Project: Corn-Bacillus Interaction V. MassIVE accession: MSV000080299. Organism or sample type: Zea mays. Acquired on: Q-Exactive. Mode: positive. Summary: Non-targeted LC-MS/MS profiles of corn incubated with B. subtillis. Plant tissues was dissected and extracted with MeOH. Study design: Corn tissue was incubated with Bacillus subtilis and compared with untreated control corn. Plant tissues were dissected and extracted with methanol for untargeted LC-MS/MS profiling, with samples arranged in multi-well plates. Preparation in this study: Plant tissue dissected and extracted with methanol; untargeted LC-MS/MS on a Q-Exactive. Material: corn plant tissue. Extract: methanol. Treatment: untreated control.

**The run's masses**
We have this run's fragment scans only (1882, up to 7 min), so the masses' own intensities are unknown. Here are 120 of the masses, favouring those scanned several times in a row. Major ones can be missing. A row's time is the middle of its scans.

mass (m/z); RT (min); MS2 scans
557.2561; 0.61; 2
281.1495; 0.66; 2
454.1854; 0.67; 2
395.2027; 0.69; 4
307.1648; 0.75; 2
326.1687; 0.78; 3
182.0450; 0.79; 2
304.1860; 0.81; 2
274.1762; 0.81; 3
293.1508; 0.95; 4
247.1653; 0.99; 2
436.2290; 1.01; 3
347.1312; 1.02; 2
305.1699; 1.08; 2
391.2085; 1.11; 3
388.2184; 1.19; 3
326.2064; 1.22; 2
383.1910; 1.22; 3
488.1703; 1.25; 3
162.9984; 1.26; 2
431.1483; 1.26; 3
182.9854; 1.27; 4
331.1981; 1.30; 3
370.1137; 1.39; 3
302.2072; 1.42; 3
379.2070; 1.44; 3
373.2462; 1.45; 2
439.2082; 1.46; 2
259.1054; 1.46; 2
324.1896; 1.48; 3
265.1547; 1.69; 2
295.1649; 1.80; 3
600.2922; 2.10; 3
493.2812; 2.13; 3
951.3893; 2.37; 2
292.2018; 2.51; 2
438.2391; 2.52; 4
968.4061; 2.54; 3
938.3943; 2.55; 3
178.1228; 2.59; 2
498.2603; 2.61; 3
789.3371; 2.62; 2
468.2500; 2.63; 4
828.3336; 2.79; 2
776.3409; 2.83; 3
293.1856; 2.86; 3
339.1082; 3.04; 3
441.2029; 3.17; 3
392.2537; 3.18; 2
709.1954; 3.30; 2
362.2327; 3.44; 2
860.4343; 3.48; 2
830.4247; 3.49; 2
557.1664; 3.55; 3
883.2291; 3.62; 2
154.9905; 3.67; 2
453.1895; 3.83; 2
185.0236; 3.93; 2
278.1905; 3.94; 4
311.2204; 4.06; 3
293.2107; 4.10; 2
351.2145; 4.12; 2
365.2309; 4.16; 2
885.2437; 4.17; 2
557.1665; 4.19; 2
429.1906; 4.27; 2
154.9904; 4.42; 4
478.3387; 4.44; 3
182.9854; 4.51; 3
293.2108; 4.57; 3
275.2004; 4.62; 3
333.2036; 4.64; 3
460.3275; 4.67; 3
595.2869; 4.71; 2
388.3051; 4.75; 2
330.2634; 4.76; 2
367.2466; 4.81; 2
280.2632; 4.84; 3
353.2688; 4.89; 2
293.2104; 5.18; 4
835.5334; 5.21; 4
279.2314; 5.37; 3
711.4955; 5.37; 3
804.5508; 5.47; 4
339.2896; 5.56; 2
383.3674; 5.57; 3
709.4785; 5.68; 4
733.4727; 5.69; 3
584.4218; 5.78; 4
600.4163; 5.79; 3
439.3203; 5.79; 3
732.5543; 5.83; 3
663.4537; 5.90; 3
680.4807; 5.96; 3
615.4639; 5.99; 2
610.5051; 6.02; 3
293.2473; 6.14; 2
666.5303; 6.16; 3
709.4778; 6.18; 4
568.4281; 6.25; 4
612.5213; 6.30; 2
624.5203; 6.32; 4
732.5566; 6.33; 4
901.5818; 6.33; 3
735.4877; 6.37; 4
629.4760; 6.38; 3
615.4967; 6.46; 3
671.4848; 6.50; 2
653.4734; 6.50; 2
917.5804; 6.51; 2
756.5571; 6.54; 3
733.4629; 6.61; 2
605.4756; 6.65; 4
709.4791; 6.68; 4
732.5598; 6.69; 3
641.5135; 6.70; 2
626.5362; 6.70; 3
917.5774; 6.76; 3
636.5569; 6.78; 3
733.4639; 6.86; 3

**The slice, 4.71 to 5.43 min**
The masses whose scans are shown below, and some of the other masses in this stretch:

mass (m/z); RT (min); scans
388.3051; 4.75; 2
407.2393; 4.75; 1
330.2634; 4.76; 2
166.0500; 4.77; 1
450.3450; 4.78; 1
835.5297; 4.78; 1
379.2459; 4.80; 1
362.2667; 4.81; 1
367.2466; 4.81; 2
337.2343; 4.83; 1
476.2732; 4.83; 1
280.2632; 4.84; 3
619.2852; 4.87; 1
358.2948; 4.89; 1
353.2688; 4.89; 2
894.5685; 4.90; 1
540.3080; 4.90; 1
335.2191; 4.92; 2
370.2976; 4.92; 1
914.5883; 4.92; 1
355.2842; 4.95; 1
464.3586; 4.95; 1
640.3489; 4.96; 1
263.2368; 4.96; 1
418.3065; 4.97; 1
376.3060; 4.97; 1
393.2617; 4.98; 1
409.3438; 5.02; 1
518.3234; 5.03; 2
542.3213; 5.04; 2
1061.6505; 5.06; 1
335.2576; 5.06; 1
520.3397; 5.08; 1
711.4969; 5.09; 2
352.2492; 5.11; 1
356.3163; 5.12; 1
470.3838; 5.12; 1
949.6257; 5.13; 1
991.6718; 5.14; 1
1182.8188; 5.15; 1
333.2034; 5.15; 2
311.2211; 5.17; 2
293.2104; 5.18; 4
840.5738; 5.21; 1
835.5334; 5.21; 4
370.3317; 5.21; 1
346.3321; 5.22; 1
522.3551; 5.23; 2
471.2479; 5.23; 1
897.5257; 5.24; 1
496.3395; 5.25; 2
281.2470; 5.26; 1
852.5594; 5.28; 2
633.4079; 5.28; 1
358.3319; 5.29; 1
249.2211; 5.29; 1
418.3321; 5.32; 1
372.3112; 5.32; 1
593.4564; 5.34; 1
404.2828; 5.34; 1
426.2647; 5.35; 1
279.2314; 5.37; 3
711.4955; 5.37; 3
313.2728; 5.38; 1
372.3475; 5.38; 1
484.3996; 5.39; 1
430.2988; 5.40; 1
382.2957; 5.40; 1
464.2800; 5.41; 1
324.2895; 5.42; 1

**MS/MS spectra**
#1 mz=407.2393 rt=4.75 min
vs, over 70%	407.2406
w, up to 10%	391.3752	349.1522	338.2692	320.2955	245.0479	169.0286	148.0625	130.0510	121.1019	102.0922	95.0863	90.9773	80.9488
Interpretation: By mass alone: 121.1019 C9H13+, 102.0922 C5H12NO+, 95.0863 C7H11+. No formula scored well. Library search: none.

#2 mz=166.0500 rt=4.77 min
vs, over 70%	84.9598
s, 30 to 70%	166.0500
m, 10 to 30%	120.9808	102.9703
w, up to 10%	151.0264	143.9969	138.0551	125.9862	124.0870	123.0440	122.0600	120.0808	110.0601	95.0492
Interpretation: Probably not a sample metabolite as such: calcium adduct ion, CaC2H12N3O3+.

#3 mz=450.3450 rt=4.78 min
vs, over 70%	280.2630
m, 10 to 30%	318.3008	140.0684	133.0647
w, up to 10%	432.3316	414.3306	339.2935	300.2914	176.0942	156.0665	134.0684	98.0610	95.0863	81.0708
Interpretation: By mass alone: 98.0610 C5H8NO+, 81.0708 C6H9+. No formula scored well. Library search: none.

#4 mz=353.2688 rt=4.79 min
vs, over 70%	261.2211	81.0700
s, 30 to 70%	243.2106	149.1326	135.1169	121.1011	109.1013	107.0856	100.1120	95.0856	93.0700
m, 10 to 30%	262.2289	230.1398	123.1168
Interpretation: A weak lead: MG 18:3, C21H36O4, [M+H]+.
Peaks: 262.2289 C18H30O+•; 261.2211 C18H29O+ loss of C3H8O3; 243.2106 C18H27+; 149.1326 C11H17+; 135.1169 C10H15+; 123.1168 C9H15+; 121.1011 C9H13+; 109.1013 C8H13+; 107.0856 C8H11+; 95.0856 C7H11+; 93.0700 C7H9+; 81.0700 C6H9+

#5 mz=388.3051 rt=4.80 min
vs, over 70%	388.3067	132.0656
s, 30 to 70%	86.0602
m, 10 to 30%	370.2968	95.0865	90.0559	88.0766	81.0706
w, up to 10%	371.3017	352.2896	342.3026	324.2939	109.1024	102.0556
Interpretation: Likely formula C21H41NO5 ([M+H]+, ion C21H42NO5+).
Peaks: 388.3067 C21H42NO5+ precursor; 370.2968 C21H40NO4+ loss of H2O; 132.0656 C5H10NO3+; 102.0556 C4H8NO2+; 95.0865 C7H11+; 90.0559 C3H8NO2+; 88.0766 C4H10NO+; 86.0602 C4H8NO+; 81.0706 C6H9+

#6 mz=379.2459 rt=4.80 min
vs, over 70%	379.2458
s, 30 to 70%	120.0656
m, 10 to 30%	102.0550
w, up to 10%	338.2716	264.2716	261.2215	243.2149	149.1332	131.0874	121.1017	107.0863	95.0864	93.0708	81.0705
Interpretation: Best ion formula, uncertain: C20H36NaO5+. This ion alone may not settle the call.

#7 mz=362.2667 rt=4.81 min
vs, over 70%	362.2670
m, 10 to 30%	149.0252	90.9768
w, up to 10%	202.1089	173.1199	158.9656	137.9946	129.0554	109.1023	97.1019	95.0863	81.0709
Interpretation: By mass alone: 129.0554 C6H9O3+, 97.1019 C7H13+, 95.0863 C7H11+, 81.0709 C6H9+. No formula scored well. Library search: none.

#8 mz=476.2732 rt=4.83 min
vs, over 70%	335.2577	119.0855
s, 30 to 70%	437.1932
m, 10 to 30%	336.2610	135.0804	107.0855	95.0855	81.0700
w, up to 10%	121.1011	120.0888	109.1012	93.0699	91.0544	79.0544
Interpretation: The ion is C23H43NO7P+. Class: Glycerophospholipids.
Peaks: 335.2577 C21H35O3+; 135.0804 C9H11O+; 121.1011 C9H13+; 119.0855 C9H11+; 109.1012 C8H13+; 107.0855 C8H11+; 95.0855 C7H11+; 93.0699 C7H9+; 91.0544 C7H7+; 81.0700 C6H9+; 79.0544 C6H7+

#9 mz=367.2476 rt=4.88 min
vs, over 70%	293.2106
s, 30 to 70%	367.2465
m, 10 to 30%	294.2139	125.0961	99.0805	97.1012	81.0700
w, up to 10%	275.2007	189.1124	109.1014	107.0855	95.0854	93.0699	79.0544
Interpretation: The ion is C21H35O5+.
Peaks: 367.2465 C21H35O5+ precursor; 293.2106 C18H29O3+ loss of C3H6O2; 275.2007 C18H27O2+ loss of C3H8O3; 189.1124 C9H17O4+; 125.0961 C8H13O+; 109.1014 C8H13+; 107.0855 C8H11+; 99.0805 C6H11O+; 97.1012 C7H13+; 95.0854 C7H11+; 93.0699 C7H9+; 81.0700 C6H9+; 79.0544 C6H7+

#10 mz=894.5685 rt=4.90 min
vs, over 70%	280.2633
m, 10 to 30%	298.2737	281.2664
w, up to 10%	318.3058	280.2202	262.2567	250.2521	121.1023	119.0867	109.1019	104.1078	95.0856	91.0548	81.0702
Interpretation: By mass alone: 95.0856 C7H11+, 81.0702 C6H9+. No formula scored well. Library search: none.

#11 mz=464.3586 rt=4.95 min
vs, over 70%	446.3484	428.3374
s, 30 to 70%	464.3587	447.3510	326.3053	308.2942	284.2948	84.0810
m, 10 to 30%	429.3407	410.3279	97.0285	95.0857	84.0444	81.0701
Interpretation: Likely formula C24H49NO7 ([M+H]+, ion C24H50NO7+).
Peaks: 464.3587 C24H50NO7+ precursor; 446.3484 C24H48NO6+ loss of H2O; 428.3374 C24H46NO5+ loss of 2 H2O; 410.3279 C24H44NO4+ loss of 3 H2O; 326.3053 C20H40NO2+; 284.2948 C18H38NO+; 97.0285 C5H5O2+; 95.0857 C7H11+; 84.0810 C5H10N+; 84.0444 C4H6NO+; 81.0701 C6H9+

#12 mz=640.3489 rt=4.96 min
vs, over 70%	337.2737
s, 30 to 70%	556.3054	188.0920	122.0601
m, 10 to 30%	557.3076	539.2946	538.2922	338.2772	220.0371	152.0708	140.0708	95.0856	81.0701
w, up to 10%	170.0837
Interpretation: Likely formula C29H54NO12P ([M+H]+, ion C29H55NO12P+).
Peaks: 556.3054 C28H47NO8P+; 538.2922 C28H45NO7P+; 337.2737 C21H37O3+; 220.0371 C7H11NO5P+; 188.0920 C8H14NO4+; 152.0708 C8H10NO2+; 140.0708 C7H10NO2+; 122.0601 C7H8NO+; 95.0856 C7H11+; 81.0701 C6H9+
Candidates for C29H54NO12P [M+H]+, with the chance of each: CCCCCC=CCC=CCCCCCCCC(=O)OCC(O)COP(=O)(O)OCCNCC1(O)OCC(O)C(O)C1O 0.39; CCCCCC=CCC=CCCCCCCCC(=O)OC(CO)COP(=O)(O)OCCNCC1(O)OCC(O)C(O)C1O 0.27; Hexosyl LPE 18:2, CCCCCC=CCC=CCCCCCCCC(=O)OC(CO)COP(=O)(O)OCCNC1OC(CO)C(O)C(O)C1O 0.06; something else 0.28

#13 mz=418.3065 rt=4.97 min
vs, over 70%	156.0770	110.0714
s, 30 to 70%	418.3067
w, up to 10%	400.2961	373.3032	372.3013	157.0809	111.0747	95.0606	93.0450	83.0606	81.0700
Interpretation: Likely formula C24H39N3O3 ([M+H]+, ion C24H40N3O3+). Class: Carboxylic acids and derivatives.
Peaks: 418.3067 C24H40N3O3+ precursor; 372.3013 C23H38N3O+ loss of CH2O2; 156.0770 C6H10N3O2+; 110.0714 C5H8N3+

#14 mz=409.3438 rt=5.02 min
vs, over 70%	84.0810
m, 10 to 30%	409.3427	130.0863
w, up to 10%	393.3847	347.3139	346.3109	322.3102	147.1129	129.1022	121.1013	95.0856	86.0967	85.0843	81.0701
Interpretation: Likely formula C24H44N2O3 ([M+H]+, ion C24H45N2O3+). Class: Carboxylic acids and derivatives.
Peaks: 409.3427 C24H45N2O3+ precursor; 346.3109 C23H40NO+ loss of CH5NO2; 322.3102 C21H40NO+ loss of C3H5NO2; 147.1129 C6H15N2O2+; 130.0863 C6H12NO2+; 84.0810 C5H10N+

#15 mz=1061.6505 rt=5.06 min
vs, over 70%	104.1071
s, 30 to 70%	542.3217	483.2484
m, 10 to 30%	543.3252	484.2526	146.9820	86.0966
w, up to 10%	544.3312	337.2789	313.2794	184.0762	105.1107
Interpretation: The ion is C52H100N2NaO14P2+. Class: Glycerophospholipids.
Peaks: 146.9820 C2H5NaO4P+; 104.1071 C5H14NO+; 86.0966 C5H12N+

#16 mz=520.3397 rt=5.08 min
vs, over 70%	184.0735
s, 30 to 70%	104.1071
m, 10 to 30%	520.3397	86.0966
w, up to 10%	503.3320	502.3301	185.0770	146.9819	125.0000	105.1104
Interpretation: Fragments are those of a lysophosphatidylcholine. Mass fits LPC 18:2, C26H50NO7P, as [M+H]+. Double-bond position and branching are not determined.
Peaks: 520.3397 C26H51NO7P+ precursor; 502.3301 C26H49NO6P+ loss of H2O; 184.0735 C5H15NO4P+; 125.0000 C2H6O4P+; 104.1071 C5H14NO+; 86.0966 C5H12N+

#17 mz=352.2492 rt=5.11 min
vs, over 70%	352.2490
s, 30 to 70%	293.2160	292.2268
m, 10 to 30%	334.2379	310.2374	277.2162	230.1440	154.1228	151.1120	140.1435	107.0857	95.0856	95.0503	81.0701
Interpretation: The ion is C20H34NO4+.
Peaks: 352.2490 C20H34NO4+ precursor; 334.2379 C20H32NO3+ loss of H2O; 310.2374 C18H32NO3+ loss of C2H2O; 292.2268 C18H30NO2+ loss of C2H4O2; 277.2162 C18H29O2+ loss of C2H5NO2; 154.1228 C9H16NO+; 151.1120 C10H15O+; 140.1435 C9H18N+; 107.0857 C8H11+; 95.0856 C7H11+; 81.0701 C6H9+

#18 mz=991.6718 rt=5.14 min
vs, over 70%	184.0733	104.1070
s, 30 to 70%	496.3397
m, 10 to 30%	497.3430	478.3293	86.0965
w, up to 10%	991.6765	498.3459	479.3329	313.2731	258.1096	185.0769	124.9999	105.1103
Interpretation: The ion is C48H101N2O14P2+. Class: Glycerophospholipids.
Peaks: 991.6765 C48H101N2O14P2+ precursor; 184.0733 C5H15NO4P+; 124.9999 C2H6O4P+; 104.1070 C5H14NO+; 86.0965 C5H12N+

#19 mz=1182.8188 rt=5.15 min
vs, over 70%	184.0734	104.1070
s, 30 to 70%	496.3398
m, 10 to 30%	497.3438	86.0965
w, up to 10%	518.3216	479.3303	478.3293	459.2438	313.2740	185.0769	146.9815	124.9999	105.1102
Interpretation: By mass alone: 104.1070 C5H14NO+, 86.0965 C5H12N+. Commonly read as 104.1070 (choline), though other structures fit. No formula scored well. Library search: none.

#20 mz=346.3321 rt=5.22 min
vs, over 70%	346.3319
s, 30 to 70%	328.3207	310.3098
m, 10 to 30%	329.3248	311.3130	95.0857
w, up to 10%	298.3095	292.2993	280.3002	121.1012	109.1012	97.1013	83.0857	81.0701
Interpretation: Likely formula C20H43NO3 ([M+H]+, ion C20H44NO3+).
Peaks: 346.3319 C20H44NO3+ precursor; 328.3207 C20H42NO2+ loss of H2O; 310.3098 C20H40NO+ loss of 2 H2O; 298.3095 C19H40NO+ loss of CH4O2; 292.2993 C20H38N+ loss of 3 H2O; 280.3002 C19H38N+; 121.1012 C9H13+; 109.1012 C8H13+; 97.1013 C7H13+; 95.0857 C7H11+; 83.0857 C6H11+; 81.0701 C6H9+

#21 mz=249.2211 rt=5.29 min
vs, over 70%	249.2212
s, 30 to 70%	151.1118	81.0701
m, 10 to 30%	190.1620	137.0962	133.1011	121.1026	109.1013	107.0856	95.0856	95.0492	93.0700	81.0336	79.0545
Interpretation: The ion is C17H29O+.
Peaks: 249.2212 C17H29O+ precursor; 151.1118 C10H15O+ loss of C7H14; 137.0962 C9H13O+; 133.1011 C10H13+; 109.1013 C8H13+; 107.0856 C8H11+; 95.0856 C7H11+; 95.0492 C6H7O+; 93.0700 C7H9+; 81.0701 C6H9+; 81.0336 C5H5O+; 79.0545 C6H7+

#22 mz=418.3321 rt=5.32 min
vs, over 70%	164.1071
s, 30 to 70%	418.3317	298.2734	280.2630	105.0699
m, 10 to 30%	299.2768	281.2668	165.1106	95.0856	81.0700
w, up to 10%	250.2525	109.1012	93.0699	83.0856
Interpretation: The ion is C26H44NO3+.
Peaks: 418.3317 C26H44NO3+ precursor; 298.2734 C18H36NO2+; 280.2630 C18H34NO+; 250.2525 C17H32N+; 164.1071 C10H14NO+; 109.1012 C8H13+; 105.0699 C8H9+; 95.0856 C7H11+; 93.0699 C7H9+; 83.0856 C6H11+; 81.0700 C6H9+

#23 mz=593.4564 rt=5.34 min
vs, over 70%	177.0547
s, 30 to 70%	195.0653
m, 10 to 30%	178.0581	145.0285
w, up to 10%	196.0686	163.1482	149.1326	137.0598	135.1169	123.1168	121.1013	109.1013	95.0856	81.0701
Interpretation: The ion is C39H61O4+. Class: Steroids and steroid derivatives.
Peaks: 195.0653 C10H11O4+; 177.0547 C10H9O3+; 149.1326 C11H17+; 145.0285 C9H5O2+; 135.1169 C10H15+; 109.1013 C8H13+; 95.0856 C7H11+; 81.0701 C6H9+

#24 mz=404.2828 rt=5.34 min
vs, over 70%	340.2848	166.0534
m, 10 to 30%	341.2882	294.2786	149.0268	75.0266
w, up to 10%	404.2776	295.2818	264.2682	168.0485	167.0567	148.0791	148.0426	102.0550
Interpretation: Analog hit: Met-C16:0 | CCCCCCCCCCCCCCCC(=O)NC(CCSC)C(=O)O | [M+H]+ | delta +15.9949 | +O. Formula C21H41NO4S, [M+H]+. The formula is firmer than the structure.
Peaks: 340.2848 C20H38NO3+ loss of CH4OS; 294.2786 C19H36NO+; 264.2682 C18H34N+; 168.0485 C8H10NOS+; 166.0534 C5H12NO3S+; 149.0268 C5H9O3S+; 102.0550 C4H8NO2+

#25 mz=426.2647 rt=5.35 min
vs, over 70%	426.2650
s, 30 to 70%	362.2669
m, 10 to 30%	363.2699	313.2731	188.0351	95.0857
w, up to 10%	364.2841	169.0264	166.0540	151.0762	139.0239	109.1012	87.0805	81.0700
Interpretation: Comes out with scan 24, and together they fit one molecule, C21H41NO4S, as [M+H]+ there and [M+Na]+ here. That would make the ion C21H41NNaO4S+.
Peaks: 426.2650 C21H41NNaO4S+ precursor; 364.2841 C20H39NNaO3+ loss of CH2OS; 362.2669 C20H37NNaO3+ loss of CH4OS; 313.2731 C19H37O3+; 166.0540 C5H12NO3S+; 151.0762 C9H11O2+; 109.1012 C8H13+; 95.0857 C7H11+; 87.0805 C5H11O+; 81.0700 C6H9+
Candidates for C21H41NO4S [M+Na]+, with the chance of each: 2-(hexadecanoylamino)-4-methylsulfinylbutanoic acid, CCCCCCCCCCCCCCCC(=O)NC(CCS(C)=O)C(=O)O (in silico) 0.12; something else 0.88

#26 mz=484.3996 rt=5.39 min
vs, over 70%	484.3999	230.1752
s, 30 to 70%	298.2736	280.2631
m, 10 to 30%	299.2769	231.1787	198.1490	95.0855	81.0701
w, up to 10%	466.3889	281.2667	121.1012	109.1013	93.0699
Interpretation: Best ion formula, uncertain: C28H54NO5+.
Peaks: 484.3999 C28H54NO5+ precursor; 466.3889 C28H52NO4+ loss of H2O; 298.2736 C18H36NO2+; 280.2631 C18H34NO+; 230.1752 C12H24NO3+; 198.1490 C11H20NO2+; 121.1012 C9H13+; 109.1013 C8H13+; 95.0855 C7H11+; 93.0699 C7H9+; 81.0701 C6H9+

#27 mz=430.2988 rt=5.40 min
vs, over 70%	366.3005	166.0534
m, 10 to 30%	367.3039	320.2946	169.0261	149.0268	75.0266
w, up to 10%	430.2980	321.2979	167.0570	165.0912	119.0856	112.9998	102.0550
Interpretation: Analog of FA 18:1 amide of methionine; mass difference +15.9949, +O. Likely C23H43NO4S, observed as [M+H]+. Treat the relationship as a lead only.
Peaks: 430.2980 C23H44NO4S+ precursor; 366.3005 C22H40NO3+ loss of CH4OS; 320.2946 C21H38NO+; 166.0534 C5H12NO3S+; 149.0268 C5H9O3S+; 102.0550 C4H8NO2+

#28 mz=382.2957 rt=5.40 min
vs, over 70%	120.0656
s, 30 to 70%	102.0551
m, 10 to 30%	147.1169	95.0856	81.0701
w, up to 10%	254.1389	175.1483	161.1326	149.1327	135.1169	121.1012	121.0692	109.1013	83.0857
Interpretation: The ion is C22H40NO4+.
Peaks: 254.1389 C13H20NO4+; 175.1483 C13H19+; 161.1326 C12H17+; 149.1327 C11H17+; 147.1169 C11H15+; 135.1169 C10H15+; 121.1012 C9H13+; 120.0656 C4H10NO3+; 109.1013 C8H13+; 102.0551 C4H8NO2+; 95.0856 C7H11+; 83.0857 C6H11+; 81.0701 C6H9+

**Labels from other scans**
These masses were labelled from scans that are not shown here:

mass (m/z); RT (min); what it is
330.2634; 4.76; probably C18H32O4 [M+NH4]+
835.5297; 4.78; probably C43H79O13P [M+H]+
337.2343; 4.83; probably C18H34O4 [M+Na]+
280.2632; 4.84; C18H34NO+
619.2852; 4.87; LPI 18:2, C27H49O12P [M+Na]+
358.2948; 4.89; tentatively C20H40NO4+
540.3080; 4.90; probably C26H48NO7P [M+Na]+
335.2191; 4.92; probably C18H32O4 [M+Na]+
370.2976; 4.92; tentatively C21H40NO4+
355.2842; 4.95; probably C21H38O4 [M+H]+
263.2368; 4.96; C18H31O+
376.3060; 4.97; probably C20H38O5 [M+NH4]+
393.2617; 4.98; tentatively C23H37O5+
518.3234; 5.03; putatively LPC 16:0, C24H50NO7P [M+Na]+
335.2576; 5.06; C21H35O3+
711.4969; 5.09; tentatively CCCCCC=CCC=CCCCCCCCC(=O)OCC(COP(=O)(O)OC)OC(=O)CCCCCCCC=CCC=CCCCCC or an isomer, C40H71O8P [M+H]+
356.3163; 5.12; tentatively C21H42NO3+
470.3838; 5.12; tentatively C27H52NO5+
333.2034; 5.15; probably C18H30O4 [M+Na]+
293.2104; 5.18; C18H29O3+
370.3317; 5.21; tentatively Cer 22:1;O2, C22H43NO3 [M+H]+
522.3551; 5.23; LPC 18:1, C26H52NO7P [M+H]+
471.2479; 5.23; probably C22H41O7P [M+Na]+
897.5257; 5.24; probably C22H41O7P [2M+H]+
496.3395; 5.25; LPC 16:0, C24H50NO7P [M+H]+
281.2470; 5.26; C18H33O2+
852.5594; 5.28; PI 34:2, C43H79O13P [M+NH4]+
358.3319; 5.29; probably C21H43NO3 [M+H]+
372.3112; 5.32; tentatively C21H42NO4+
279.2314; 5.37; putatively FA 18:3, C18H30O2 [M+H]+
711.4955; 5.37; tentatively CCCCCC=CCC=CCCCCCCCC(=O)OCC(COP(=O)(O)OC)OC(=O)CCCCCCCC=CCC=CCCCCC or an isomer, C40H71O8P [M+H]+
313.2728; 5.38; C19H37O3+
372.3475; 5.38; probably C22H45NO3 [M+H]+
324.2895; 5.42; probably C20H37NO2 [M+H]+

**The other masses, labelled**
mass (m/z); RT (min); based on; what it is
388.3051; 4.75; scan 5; probably C21H41NO5 [M+H]+
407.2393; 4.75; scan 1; no label
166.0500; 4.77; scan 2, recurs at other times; probably a calcium adduct ion (perhaps background, or a peak's tail)
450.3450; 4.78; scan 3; no label
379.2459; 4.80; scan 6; tentatively C20H36NaO5+
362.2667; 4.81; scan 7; no label
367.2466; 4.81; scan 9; C21H35O5+
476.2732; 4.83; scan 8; C23H43NO7P+
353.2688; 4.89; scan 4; tentatively MG 18:3, C21H36O4 [M+H]+
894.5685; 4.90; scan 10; no label
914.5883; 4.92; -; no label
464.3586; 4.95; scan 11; probably C24H49NO7 [M+H]+
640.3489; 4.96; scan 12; probably C29H54NO12P [M+H]+
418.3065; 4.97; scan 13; probably C24H39N3O3 [M+H]+
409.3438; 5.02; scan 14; probably C24H44N2O3 [M+H]+
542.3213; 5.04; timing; probably [M+Na]+ of the molecule that gives 520.3397 (LPC 18:2)
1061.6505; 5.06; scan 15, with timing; probably [2M+Na]+ of the molecule that gives 520.3397 (LPC 18:2)
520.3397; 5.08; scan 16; LPC 18:2, C26H50NO7P [M+H]+
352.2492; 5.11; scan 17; C20H34NO4+
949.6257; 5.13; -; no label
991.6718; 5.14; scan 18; C48H101N2O14P2+
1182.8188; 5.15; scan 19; no label
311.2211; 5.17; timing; probably [M+H]+ of the molecule that gives 333.2034 (C18H30O4)
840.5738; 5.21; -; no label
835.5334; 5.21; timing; probably [M+H]+ of the molecule that gives 852.5594 (PI 34:2)
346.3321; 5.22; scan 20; probably C20H43NO3 [M+H]+
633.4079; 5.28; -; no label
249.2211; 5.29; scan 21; C17H29O+
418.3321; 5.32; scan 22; C26H44NO3+
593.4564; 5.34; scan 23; C39H61O4+
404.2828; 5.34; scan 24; probably C21H41NO4S [M+H]+
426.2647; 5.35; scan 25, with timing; probably [M+Na]+ of the molecule that gives 404.2828 (C21H41NO4S)
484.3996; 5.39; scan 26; tentatively C28H54NO5+
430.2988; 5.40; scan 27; probably C23H43NO4S [M+H]+
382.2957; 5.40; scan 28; C22H40NO4+
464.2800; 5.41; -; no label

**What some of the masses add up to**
- At 5.08 min, 3 masses probably come from one molecule, LPC 18:2 (C26H50NO7P): 520.3397 [M+H]+, 542.3213 [M+Na]+ and 1061.6505 [2M+Na]+.
- At 5.15 min, 2 masses probably come from one molecule, C18H30O4: 333.2034 [M+Na]+ and 311.2211 [M+H]+.
- At 5.28 min, 2 masses probably come from one molecule, PI 34:2 (C43H79O13P): 852.5594 [M+NH4]+ and 835.5334 [M+H]+.
- At 5.34 min, 2 masses probably come from one molecule, C21H41NO4S: 404.2828 [M+H]+ and 426.2647 [M+Na]+.